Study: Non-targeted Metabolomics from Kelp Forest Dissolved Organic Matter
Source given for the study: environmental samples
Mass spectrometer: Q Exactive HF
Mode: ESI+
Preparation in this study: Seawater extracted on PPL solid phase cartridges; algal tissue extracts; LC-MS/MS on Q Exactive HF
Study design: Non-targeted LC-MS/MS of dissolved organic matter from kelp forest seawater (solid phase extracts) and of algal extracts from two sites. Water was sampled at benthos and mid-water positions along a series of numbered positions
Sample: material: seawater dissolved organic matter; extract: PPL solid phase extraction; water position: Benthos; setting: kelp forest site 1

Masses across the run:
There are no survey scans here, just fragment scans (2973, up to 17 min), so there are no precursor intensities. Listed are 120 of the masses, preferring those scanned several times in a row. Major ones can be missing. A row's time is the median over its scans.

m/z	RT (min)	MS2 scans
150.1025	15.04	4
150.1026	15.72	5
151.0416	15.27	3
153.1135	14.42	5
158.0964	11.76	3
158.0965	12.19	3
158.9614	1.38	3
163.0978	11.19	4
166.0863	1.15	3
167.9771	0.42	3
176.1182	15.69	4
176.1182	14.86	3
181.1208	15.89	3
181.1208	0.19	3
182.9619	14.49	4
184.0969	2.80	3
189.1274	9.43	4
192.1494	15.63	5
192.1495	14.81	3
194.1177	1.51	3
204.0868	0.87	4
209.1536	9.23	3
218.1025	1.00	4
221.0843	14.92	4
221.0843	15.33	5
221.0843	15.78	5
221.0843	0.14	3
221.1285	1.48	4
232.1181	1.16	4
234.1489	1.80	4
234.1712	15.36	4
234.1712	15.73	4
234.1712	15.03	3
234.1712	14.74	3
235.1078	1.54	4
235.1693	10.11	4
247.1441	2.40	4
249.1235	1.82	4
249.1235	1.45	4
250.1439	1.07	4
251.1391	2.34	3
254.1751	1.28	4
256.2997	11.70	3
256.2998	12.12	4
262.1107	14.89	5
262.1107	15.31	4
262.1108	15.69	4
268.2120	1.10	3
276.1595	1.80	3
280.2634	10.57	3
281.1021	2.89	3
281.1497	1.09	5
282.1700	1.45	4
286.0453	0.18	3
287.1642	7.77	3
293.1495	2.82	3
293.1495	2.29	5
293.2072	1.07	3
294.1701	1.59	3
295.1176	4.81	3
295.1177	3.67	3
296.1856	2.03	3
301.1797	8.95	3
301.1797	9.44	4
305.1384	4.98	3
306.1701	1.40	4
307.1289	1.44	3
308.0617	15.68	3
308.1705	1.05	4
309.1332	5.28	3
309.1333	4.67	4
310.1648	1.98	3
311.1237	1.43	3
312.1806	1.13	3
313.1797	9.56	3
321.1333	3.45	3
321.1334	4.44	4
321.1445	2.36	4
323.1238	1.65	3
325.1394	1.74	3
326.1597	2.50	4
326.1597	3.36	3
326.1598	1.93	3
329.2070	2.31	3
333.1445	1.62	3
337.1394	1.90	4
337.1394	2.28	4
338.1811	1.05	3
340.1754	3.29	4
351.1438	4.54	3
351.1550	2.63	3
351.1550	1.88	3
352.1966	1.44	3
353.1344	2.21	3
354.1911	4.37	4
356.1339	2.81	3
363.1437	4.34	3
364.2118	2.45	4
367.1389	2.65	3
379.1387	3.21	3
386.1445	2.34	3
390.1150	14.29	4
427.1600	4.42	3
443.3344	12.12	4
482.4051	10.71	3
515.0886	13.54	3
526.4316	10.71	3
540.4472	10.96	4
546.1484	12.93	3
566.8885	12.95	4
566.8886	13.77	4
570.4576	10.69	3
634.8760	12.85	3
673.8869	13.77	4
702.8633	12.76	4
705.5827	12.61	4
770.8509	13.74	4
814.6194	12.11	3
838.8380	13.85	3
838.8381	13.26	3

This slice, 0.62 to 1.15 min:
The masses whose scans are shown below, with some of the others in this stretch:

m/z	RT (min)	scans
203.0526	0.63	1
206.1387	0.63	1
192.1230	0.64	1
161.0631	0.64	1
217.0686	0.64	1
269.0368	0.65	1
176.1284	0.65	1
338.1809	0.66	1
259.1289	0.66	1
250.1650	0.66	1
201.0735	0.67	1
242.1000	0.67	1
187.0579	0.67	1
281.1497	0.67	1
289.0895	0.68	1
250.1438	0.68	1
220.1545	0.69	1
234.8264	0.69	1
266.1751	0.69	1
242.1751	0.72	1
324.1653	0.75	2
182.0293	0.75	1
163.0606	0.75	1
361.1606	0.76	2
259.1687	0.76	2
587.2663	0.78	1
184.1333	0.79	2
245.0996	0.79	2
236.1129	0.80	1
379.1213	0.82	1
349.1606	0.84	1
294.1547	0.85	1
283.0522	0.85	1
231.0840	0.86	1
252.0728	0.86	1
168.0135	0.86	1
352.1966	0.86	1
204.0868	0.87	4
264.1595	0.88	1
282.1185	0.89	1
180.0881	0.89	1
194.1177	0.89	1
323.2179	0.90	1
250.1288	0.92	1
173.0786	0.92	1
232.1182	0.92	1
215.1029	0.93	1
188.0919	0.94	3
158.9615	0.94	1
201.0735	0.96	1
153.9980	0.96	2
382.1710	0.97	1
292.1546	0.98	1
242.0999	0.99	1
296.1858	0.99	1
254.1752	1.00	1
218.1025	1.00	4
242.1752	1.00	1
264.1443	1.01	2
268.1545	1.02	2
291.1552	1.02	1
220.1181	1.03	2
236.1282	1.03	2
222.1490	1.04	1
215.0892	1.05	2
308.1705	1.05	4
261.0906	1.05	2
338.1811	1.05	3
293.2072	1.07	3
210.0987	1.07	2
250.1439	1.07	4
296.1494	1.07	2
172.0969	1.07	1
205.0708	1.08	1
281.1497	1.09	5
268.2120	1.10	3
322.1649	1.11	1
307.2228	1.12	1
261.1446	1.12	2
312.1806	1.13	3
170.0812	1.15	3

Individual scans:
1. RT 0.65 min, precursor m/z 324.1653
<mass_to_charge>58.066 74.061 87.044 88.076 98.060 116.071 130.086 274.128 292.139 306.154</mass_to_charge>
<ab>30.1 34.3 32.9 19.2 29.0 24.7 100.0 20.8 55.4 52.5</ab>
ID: Ion C13H26NO8+, likely [M+H]+ of C13H25NO8; structure open. Estimated probability 0.90.
Fragment ions:
58.066: C3H8N+
74.061: C3H8NO+
87.044: C4H7O2+
88.076: C4H10NO+
98.060: C5H8NO+
116.071: C5H10NO2+
130.086: C6H12NO2+
292.139: C12H22NO7+ (CH4O lost)

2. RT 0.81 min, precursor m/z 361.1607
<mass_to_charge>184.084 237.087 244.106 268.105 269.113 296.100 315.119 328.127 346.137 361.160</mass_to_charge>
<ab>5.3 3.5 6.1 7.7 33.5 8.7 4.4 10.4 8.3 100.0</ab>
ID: Ion C15H25N2O8+, likely [M+H]+ of C15H24N2O8; structure open. Estimated probability 0.95. Likely class: Carboxylic acids and derivatives.
Fragment ions:
184.084: C8H12N2O3+•
244.106: C10H16N2O5+•
269.113: C12H17N2O5+ (C3H8O3 lost)
315.119: C13H19N2O7+ (C2H6O lost)
328.127: C14H20N2O7+•
346.137: C14H22N2O8+•
361.160: C15H25N2O8+ precursor

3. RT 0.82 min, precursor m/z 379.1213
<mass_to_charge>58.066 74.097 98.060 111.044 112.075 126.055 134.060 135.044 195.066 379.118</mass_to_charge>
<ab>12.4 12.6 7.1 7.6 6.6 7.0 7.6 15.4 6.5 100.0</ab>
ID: By mass alone: 126.055 C6H8NO2+, 111.044 C6H7O2+, 98.060 C5H8NO+, 74.097 C4H12N+.

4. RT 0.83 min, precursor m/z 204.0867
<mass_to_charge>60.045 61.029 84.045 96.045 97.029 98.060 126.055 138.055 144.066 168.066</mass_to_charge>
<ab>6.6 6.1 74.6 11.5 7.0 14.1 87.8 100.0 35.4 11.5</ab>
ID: [M+H-H2O]+ of N-acetylglucosamine (C8H15NO6); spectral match. CC(=O)NC1C(O)OC(CO)C(O)C1O The spectrum does not separate it from N-Acetyl-D-Mannosamine (CC(=O)NC(C=O)C(O)C(O)C(O)CO).
Fragment ions:
60.045: C2H6NO+
61.029: C2H5O2+
84.045: C4H6NO+
96.045: C5H6NO+
97.029: C5H5O2+
98.060: C5H8NO+
126.055: C6H8NO2+ (C2H6O3 lost)
138.055: C7H8NO2+
144.066: C6H10NO3+ (C2H4O2 lost)
168.066: C8H10NO3+ (2 H2O lost)

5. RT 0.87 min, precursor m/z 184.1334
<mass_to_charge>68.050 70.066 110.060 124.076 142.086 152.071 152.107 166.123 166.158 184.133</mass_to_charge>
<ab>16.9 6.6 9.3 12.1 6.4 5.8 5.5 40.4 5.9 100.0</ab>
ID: The ion is C10H18NO2+. Estimated probability 1.00.
Fragment ions:
68.050: C4H6N+
70.066: C4H8N+
110.060: C6H8NO+ (C4H10O lost)
124.076: C7H10NO+ (C3H8O lost)
142.086: C7H12NO2+ (C3H6 lost)
152.107: C9H14NO+ (CH4O lost)
166.123: C10H16NO+ (H2O lost)
184.133: C10H18NO2+ precursor

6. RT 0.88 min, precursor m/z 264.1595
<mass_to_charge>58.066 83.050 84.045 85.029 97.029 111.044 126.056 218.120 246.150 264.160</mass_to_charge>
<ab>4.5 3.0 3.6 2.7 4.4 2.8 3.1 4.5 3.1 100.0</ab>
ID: Ion C15H22NO3+, likely [M+H]+ of C15H21NO3; structure open. Estimated probability 0.75.
Fragment ions:
58.066: C3H8N+
83.050: C5H7O+
84.045: C4H6NO+
85.029: C4H5O2+
97.029: C5H5O2+
111.044: C6H7O2+
126.056: C6H8NO2+
246.150: C15H20NO2+ (H2O lost)
264.160: C15H22NO3+ precursor

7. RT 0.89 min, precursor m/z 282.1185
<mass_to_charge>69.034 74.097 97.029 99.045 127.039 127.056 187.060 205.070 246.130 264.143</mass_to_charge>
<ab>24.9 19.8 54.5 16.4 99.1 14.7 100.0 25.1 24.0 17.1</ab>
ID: Ion C10H20NO8+, likely [M+NH4]+ of C10H16O8; structure open. Estimated probability 0.91.
Possible structures for C10H16O8 [M+NH4]+ (probability):
CC(=O)OC1OC(CO)C(O)C(O)C1OC(C)=O 11%
CC(=O)OCC1OC(OC(C)=O)C(O)C(O)C1O 11%
CC(=O)OC1OC(CO)C(O)C(OC(C)=O)C1O 5%
not listed 73%
Fragment ions:
69.034: C4H5O+
97.029: C5H5O2+
127.039: C6H7O3+
187.060: C8H11O5+
205.070: C8H13O6+ (C2H7NO2 lost)

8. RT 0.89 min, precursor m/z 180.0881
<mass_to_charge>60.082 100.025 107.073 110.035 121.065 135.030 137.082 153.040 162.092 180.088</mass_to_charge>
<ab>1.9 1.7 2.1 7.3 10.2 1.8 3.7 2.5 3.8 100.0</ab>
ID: Ion C7H10N5O+, likely [M+H]+ of C7H9N5O; structure open.

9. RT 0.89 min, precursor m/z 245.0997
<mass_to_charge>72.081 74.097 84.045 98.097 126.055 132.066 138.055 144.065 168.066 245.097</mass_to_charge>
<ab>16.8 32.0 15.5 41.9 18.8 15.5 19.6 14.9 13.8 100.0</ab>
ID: By mass alone: 168.066 C8H10NO3+, 126.055 C6H8NO2+, 98.097 C6H12N+, 84.045 C4H6NO+, 74.097 C4H12N+, 72.081 C4H10N+. Possible markers: 84.045 (glutamate or glutamine fragment).

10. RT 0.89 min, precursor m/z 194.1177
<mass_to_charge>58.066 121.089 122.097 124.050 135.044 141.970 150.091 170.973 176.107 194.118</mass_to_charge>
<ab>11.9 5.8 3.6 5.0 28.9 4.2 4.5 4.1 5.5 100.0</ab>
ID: The ion is C11H16NO2+. May be an in-source fragment. Estimated probability 0.96.
Fragment ions:
58.066: C3H8N+
121.089: C8H11N+•
122.097: C8H12N+ (C3H4O2 lost)
135.044: C8H7O2+ (C3H9N lost)
150.091: C9H12NO+ (C2H4O lost)
176.107: C11H14NO+ (H2O lost)
194.118: C11H16NO2+ precursor

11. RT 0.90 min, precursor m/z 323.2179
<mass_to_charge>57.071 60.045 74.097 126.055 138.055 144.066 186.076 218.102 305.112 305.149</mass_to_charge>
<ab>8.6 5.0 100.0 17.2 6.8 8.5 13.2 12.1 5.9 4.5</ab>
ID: By mass alone: 74.097 C4H12N+. Candidate ion formulas, none certain: C14H31N2O6+ 0.21.

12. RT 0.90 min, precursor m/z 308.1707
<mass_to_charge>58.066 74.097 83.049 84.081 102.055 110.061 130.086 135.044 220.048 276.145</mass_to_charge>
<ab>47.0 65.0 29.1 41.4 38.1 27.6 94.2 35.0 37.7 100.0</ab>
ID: Tentative composition C13H26NO7+. Estimated probability 0.82.
Fragment ions:
58.066: C3H8N+
74.097: C4H12N+
83.049: C5H7O+
84.081: C5H10N+
102.055: C4H8NO2+
110.061: C6H8NO+
130.086: C6H12NO2+
135.044: C8H7O2+
276.145: C12H22NO6+ (CH4O lost)

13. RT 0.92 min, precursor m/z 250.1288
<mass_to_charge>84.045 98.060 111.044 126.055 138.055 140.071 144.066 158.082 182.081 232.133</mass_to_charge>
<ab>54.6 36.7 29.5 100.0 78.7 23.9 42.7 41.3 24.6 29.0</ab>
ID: Ion C10H20NO6+, likely [M+H]+ of C10H19NO6; structure open. Estimated probability 0.94. Likely class: Organooxygen compounds.
Fragment ions:
84.045: C4H6NO+
98.060: C5H8NO+
111.044: C6H7O2+
126.055: C6H8NO2+
138.055: C7H8NO2+
140.071: C7H10NO2+
144.066: C6H10NO3+
158.082: C7H12NO3+ (C3H8O3 lost)
182.081: C9H12NO3+

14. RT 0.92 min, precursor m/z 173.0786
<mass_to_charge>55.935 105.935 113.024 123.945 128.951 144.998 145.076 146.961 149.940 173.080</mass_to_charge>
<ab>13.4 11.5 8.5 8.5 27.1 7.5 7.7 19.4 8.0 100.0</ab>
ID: Tentative composition C6H14NaO4+. This ion alone may not settle the call.

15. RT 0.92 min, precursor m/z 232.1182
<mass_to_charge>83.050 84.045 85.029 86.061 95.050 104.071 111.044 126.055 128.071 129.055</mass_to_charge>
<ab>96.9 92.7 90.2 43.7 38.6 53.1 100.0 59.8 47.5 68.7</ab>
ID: The ion is C10H18NO5+. Estimated probability 1.00.
Fragment ions:
83.050: C5H7O+
84.045: C4H6NO+
85.029: C4H5O2+
86.061: C4H8NO+
95.050: C6H7O+
104.071: C4H10NO2+
111.044: C6H7O2+
126.055: C6H8NO2+
128.071: C6H10NO2+
129.055: C6H9O3+

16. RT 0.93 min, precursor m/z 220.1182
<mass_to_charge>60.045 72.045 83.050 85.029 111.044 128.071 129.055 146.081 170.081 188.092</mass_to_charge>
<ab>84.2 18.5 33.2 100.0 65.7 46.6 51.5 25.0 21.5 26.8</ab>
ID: Ion C9H18NO5+, likely [M+H]+ of C9H17NO5; structure open. Estimated probability 0.97. Likely class: Organooxygen compounds.
Fragment ions:
60.045: C2H6NO+
72.045: C3H6NO+
83.050: C5H7O+
85.029: C4H5O2+
111.044: C6H7O2+
128.071: C6H10NO2+ (C3H8O3 lost)
129.055: C6H9O3+ (C3H9NO2 lost)
146.081: C6H12NO3+ (C3H6O2 lost)
170.081: C8H12NO3+
188.092: C8H14NO4+ (CH4O lost)

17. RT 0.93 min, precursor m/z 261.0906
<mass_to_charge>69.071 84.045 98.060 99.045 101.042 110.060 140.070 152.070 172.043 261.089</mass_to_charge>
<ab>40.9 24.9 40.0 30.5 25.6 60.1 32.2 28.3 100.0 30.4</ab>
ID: Tentative composition C10H17N2O4S+. Estimated probability 0.59.
Fragment ions:
69.071: C5H9+
84.045: C4H6NO+
98.060: C5H8NO+
99.045: C5H7O2+
101.042: C5H9S+
110.060: C6H8NO+
140.070: C7H10NO2+
152.070: C8H10NO2+
172.043: C7H10NO2S+ (C3H7NO2 lost)
261.089: C10H17N2O4S+ precursor

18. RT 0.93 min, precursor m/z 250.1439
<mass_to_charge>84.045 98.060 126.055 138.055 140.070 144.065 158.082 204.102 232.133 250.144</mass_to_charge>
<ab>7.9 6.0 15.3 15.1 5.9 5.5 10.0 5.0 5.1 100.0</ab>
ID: The ion is C14H20NO3+. Estimated probability 1.00.
Fragment ions:
84.045: C4H6NO+
98.060: C5H8NO+
126.055: C6H8NO2+
138.055: C7H8NO2+
140.070: C7H10NO2+
144.065: C6H10NO3+
158.082: C7H12NO3+ (C7H8 lost)
204.102: C12H14NO2+ (C2H6O lost)
232.133: C14H18NO2+ (H2O lost)
250.144: C14H20NO3+ precursor

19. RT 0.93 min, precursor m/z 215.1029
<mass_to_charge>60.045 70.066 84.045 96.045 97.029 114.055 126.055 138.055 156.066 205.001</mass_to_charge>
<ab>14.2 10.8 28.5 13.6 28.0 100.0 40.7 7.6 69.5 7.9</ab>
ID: The ion is C9H15N2O4+. Estimated probability 0.99.
Fragment ions:
60.045: C2H6NO+
70.066: C4H8N+
84.045: C4H6NO+
96.045: C5H6NO+
97.029: C5H5O2+
114.055: C5H8NO2+
126.055: C6H8NO2+ (C3H7NO2 lost)
138.055: C7H8NO2+ (C2H7NO2 lost)
156.066: C7H10NO3+ (C2H5NO lost)

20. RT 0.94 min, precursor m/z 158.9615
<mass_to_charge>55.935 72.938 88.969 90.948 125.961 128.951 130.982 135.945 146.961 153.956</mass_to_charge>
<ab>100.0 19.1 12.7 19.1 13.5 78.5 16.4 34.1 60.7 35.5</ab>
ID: Reads as salt cluster ion. Estimated probability 0.80.

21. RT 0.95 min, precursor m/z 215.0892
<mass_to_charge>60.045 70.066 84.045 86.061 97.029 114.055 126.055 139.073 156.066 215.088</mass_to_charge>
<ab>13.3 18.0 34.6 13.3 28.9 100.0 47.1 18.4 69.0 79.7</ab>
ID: By mass alone: 156.066 C7H10NO3+, 86.061 C4H8NO+, 84.045 C4H6NO+, 70.066 C4H8N+, 60.045 C2H6NO+. Possible markers: 84.045 (glutamate or glutamine fragment), 70.066 (proline immonium).

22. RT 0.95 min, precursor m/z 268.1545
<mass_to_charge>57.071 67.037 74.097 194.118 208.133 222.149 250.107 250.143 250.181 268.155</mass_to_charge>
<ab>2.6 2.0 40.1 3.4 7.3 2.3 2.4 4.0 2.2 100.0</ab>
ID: The ion is C14H22NO4+. Estimated probability 0.99.
Fragment ions:
57.071: C4H9+
74.097: C4H12N+
194.118: C11H16NO2+ (C3H6O2 lost)
222.149: C13H20NO2+ (CH2O2 lost)
268.155: C14H22NO4+ precursor

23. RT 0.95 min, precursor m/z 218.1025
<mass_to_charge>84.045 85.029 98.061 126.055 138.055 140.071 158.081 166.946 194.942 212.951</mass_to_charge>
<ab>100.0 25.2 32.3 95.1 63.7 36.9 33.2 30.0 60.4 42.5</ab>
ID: The ion is C9H16NO5+. Estimated probability 0.97.
Fragment ions:
84.045: C4H6NO+
85.029: C4H5O2+
98.061: C5H8NO+
126.055: C6H8NO2+ (C3H8O3 lost)
138.055: C7H8NO2+
140.071: C7H10NO2+ (C2H6O3 lost)
158.081: C7H12NO3+ (C2H4O2 lost)

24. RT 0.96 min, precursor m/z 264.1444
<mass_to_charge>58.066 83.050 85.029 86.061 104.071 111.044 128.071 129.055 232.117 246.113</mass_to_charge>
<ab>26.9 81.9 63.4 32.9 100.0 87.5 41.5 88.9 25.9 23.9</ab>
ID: The ion is C11H22NO6+. Estimated probability 0.97.
Fragment ions:
58.066: C3H8N+
83.050: C5H7O+
85.029: C4H5O2+
86.061: C4H8NO+
104.071: C4H10NO2+
111.044: C6H7O2+
128.071: C6H10NO2+
129.055: C6H9O3+

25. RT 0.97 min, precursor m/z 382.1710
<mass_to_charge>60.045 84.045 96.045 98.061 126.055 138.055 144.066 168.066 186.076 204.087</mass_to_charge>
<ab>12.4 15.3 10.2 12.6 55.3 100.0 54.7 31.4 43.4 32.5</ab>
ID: Ion C15H28NO10+, likely [M+H]+ of C15H27NO10; structure open. Estimated probability 0.98.
Fragment ions:
60.045: C2H6NO+
84.045: C4H6NO+
96.045: C5H6NO+
98.061: C5H8NO+
126.055: C6H8NO2+
138.055: C7H8NO2+
144.066: C6H10NO3+
168.066: C8H10NO3+
186.076: C8H12NO4+
204.087: C8H14NO5+

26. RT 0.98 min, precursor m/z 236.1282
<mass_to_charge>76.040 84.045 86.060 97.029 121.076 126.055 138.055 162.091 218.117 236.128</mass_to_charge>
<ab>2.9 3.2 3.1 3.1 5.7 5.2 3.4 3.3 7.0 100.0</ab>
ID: Tentative composition C13H18NO3+. Estimated probability 0.85.
Fragment ions:
76.040: C2H6NO2+
84.045: C4H6NO+
86.060: C4H8NO+
97.029: C5H5O2+
126.055: C6H8NO2+
138.055: C7H8NO2+ (C6H10O lost)
162.091: C10H12NO+ (C3H6O2 lost)
236.128: C13H18NO3+ precursor

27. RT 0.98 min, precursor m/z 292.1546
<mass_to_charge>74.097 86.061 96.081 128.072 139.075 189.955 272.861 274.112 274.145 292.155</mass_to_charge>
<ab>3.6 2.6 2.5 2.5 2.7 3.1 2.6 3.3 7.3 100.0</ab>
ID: Tentative composition C16H22NO4+. Estimated probability 0.68.
Fragment ions:
74.097: C4H12N+
86.061: C4H8NO+
96.081: C6H10N+
139.075: C8H11O2+
274.145: C16H20NO3+ (H2O lost)
292.155: C16H22NO4+ precursor

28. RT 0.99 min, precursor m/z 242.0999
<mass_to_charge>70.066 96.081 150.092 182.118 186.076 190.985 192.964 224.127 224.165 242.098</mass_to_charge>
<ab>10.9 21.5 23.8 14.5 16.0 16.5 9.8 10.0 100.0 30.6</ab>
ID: Elutes with scan 16, and together they fit one molecule, C9H17NO5, as [M+H]+ there and [M+Na]+ here. So this ion is probably C9H17NNaO5+.

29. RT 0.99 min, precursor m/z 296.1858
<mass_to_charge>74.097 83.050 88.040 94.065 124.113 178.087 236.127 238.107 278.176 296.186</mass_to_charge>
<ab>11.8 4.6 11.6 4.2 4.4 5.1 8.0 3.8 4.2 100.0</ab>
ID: The ion is C16H26NO4+. Estimated probability 0.95.
Possible structures for C16H25NO4 [M+H]+ (probability):
CCCCCCCNC(Cc1ccc(O)c(O)c1)C(=O)O 34%
not listed 66%
Fragment ions:
74.097: C4H12N+
83.050: C5H7O+
88.040: C3H6NO2+
94.065: C6H8N+
124.113: C8H14N+
178.087: C10H12NO2+
238.107: C12H16NO4+ (C4H10 lost)
278.176: C16H24NO3+ (H2O lost)
296.186: C16H26NO4+ precursor

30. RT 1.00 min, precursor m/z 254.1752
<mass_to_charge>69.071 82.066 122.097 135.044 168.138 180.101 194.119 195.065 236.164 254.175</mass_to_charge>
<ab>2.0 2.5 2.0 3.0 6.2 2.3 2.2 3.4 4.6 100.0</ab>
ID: Tentative composition C14H24NO3+. Estimated probability 0.74.
Possible structures for C14H23NO3 [M+H]+ (probability):
1-(2,5-dimethoxyphenyl)-2-(propan-2-ylamino)propan-1-ol, COc1ccc(OC)c(C(O)C(C)NC(C)C)c1 17%
not listed 83%
Fragment ions:
69.071: C5H9+
82.066: C5H8N+
122.097: C8H12N+
135.044: C8H7O2+
168.138: C10H18NO+ (C4H6O2 lost)
180.101: C10H14NO2+ (C4H10O lost)
194.119: C11H16NO2+ (C3H8O lost)
236.164: C14H22NO2+ (H2O lost)
254.175: C14H24NO3+ precursor

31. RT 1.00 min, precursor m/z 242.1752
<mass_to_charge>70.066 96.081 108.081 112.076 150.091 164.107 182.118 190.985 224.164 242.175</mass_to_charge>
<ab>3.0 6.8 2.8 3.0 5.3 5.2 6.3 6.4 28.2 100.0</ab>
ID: Ion C13H24NO3+, likely [M+H]+ of C13H23NO3; structure open.

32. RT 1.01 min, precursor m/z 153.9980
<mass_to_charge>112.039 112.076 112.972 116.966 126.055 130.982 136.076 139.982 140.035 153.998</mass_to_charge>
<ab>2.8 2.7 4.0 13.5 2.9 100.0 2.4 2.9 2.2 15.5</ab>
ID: Reads as inorganic or metal-containing ion. Estimated probability 0.80.

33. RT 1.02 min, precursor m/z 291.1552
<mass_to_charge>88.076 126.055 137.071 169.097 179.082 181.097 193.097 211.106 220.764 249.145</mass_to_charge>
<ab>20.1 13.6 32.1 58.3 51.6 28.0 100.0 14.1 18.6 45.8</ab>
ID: Ion C12H23N2O6+, likely [M+H]+ of C12H22N2O6; structure open. Estimated probability 0.92.
Fragment ions:
88.076: C4H10NO+
126.055: C6H8NO2+
137.071: C7H9N2O+
169.097: C8H13N2O2+
179.082: C9H11N2O2+
181.097: C9H13N2O2+
193.097: C10H13N2O2+
249.145: C10H21N2O5+ (C2H2O lost)

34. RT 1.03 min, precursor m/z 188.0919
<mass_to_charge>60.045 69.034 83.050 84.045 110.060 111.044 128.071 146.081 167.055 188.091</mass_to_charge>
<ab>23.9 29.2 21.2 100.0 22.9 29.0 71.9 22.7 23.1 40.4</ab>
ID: The ion is C8H14NO4+. Estimated probability 1.00. Likely class: Organooxygen compounds.
Fragment ions:
60.045: C2H6NO+
69.034: C4H5O+
83.050: C5H7O+
84.045: C4H6NO+
110.060: C6H8NO+ (C2H6O3 lost)
111.044: C6H7O2+ (C2H7NO2 lost)
128.071: C6H10NO2+ (C2H4O2 lost)
146.081: C6H12NO3+ (C2H2O lost)
188.091: C8H14NO4+ precursor

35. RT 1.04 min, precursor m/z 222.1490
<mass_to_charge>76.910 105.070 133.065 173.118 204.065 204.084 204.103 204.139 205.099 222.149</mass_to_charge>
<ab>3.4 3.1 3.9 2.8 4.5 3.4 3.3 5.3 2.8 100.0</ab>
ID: Tentative composition C13H20NO2+.

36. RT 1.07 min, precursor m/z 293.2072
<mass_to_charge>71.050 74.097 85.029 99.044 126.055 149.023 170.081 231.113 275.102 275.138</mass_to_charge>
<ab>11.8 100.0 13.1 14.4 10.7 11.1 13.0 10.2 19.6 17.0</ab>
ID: Tentative composition C13H29N2O5+. This ion alone may not settle the call. Estimated probability 0.73.
Fragment ions:
71.050: C4H7O+
74.097: C4H12N+
85.029: C4H5O2+
99.044: C5H7O2+
126.055: C6H8NO2+

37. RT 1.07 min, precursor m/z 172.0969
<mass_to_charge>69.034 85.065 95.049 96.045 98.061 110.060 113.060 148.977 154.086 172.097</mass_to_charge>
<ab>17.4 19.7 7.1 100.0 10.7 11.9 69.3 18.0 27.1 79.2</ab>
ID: The ion is C8H14NO3+. Estimated probability 0.99.
Fragment ions:
69.034: C4H5O+
85.065: C5H9O+ (C3H5NO2 lost)
95.049: C6H7O+ (C2H7NO2 lost)
96.045: C5H6NO+ (C3H8O2 lost)
98.061: C5H8NO+ (C3H6O2 lost)
110.060: C6H8NO+ (C2H6O2 lost)
113.060: C6H9O2+ (C2H5NO lost)
154.086: C8H12NO2+ (H2O lost)
172.097: C8H14NO3+ precursor

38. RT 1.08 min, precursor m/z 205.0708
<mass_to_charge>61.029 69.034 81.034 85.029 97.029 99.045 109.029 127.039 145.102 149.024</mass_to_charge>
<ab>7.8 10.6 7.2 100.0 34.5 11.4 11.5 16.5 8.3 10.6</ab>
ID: The ion is C8H13O6+. Estimated probability 1.00.
Fragment ions:
61.029: C2H5O2+
69.034: C4H5O+
81.034: C5H5O+
85.029: C4H5O2+
97.029: C5H5O2+
99.045: C5H7O2+
109.029: C6H5O2+
127.039: C6H7O3+ (C2H6O3 lost)

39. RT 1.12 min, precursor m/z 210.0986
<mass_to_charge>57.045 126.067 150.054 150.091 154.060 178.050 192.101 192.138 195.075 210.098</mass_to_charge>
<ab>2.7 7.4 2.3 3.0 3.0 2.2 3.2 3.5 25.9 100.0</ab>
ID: Ion C8H12N5O2+, likely [M+H]+ of C8H11N5O2; structure open. Estimated probability 0.94. Likely class: Imidazopyrimidines.
Possible structures for C8H11N5O2 [M+H]+ (probability):
8-hydroxy-6-imino-1,3,9-trimethylpurin-2-one, Cn1c(=N)c2nc(O)n(C)c2n(C)c1=O 8%
2-amino-6-methoxy-7,9-dimethylpurin-8-one, COc1nc(N)nc2c1n(C)c(=O)n2C 6%
8-Aminocaffeine, Cn1c(=O)c2c(nc(N)n2C)n(C)c1=O 4%
Cn1c(=O)c2c(nc(O)n2C)n(C)c1=N (in silico) 3%
not listed 79%
Fragment ions:
57.045: C2H5N2+
126.067: C5H8N3O+ (C3H4N2O lost)
195.075: C7H9N5O2+•
210.098: C8H12N5O2+ precursor

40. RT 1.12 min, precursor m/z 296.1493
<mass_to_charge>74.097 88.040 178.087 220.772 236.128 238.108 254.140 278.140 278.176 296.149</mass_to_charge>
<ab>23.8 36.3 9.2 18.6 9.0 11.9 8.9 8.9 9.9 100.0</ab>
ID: Ion C15H22NO5+, likely [M+H]+ of C15H21NO5; structure open. Estimated probability 0.76.
Fragment ions:
74.097: C4H12N+
88.040: C3H6NO2+
178.087: C10H12NO2+
238.108: C12H16NO4+ (C3H6O lost)
254.140: C13H20NO4+ (C2H2O lost)
278.140: C15H20NO4+ (H2O lost)
296.149: C15H22NO5+ precursor

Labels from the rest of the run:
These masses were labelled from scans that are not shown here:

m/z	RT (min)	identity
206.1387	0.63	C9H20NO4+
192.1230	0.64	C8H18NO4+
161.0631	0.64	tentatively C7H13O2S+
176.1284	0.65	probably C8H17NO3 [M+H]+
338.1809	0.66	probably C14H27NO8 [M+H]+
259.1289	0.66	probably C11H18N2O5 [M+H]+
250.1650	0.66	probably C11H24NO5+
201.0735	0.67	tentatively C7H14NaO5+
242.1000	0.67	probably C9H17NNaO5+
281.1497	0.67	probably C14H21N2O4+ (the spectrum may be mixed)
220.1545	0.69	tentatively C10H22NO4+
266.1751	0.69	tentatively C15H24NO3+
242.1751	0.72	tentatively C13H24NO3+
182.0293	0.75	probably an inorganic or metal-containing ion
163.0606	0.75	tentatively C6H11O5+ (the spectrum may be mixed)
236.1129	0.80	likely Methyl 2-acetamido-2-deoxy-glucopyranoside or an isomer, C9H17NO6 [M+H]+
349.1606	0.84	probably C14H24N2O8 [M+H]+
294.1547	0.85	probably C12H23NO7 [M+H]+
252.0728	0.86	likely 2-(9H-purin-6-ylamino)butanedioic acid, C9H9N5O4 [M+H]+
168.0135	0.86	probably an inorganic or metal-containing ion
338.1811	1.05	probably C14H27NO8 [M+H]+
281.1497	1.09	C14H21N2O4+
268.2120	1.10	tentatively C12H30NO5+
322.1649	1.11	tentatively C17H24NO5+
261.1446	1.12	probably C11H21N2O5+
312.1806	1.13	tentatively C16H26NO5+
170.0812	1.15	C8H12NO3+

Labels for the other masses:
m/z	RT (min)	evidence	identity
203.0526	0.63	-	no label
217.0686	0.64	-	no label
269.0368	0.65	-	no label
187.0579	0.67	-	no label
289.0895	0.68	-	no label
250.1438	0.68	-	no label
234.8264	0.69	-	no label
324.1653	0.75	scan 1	probably C13H25NO8 [M+H]+
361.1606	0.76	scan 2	probably C15H24N2O8 [M+H]+
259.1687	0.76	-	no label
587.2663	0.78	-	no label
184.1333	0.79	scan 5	C10H18NO2+
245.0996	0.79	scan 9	no label
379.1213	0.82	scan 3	no label
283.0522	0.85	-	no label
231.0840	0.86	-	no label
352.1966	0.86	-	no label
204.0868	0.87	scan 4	putatively N-acetylglucosamine or an isomer, C8H15NO6 [M+H-H2O]+
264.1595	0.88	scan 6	probably C15H21NO3 [M+H]+
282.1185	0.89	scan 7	probably C10H16O8 [M+NH4]+
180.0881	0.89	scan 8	probably C7H9N5O [M+H]+
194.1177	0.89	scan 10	C11H16NO2+
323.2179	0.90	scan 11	no label
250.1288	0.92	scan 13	probably C10H19NO6 [M+H]+
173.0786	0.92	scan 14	tentatively C6H14NaO4+
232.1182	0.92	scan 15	C10H18NO5+
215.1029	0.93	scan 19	C9H15N2O4+
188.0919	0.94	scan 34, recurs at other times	C8H14NO4+ (perhaps background, or a peak's tail)
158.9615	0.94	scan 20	probably a salt cluster ion
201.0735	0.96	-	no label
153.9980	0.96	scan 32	probably an inorganic or metal-containing ion
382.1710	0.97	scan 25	probably C15H27NO10 [M+H]+
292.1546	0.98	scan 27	tentatively C16H22NO4+
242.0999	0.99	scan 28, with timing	probably [M+Na]+ of the molecule that gives 220.1181 (C9H17NO5)
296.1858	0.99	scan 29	C16H26NO4+
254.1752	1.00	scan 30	tentatively C14H24NO3+
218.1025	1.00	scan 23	C9H16NO5+
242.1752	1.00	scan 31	probably C13H23NO3 [M+H]+
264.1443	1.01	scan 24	C11H22NO6+
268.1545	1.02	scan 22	C14H22NO4+
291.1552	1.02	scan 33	probably C12H22N2O6 [M+H]+
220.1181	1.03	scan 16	probably C9H17NO5 [M+H]+
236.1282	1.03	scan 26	tentatively C13H18NO3+
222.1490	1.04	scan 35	tentatively C13H20NO2+
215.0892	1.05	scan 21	no label
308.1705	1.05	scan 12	tentatively C13H26NO7+
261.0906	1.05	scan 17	tentatively C10H17N2O4S+
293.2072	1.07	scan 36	tentatively C13H29N2O5+
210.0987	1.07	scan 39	probably C8H11N5O2 [M+H]+
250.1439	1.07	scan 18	C14H20NO3+
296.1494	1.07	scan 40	probably C15H21NO5 [M+H]+
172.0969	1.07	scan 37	C8H14NO3+
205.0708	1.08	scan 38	C8H13O6+
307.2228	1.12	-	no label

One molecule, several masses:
- At 1.03 min, 2 masses probably come from one molecule, C9H17NO5: 220.1181 [M+H]+ and 242.0999 [M+Na]+.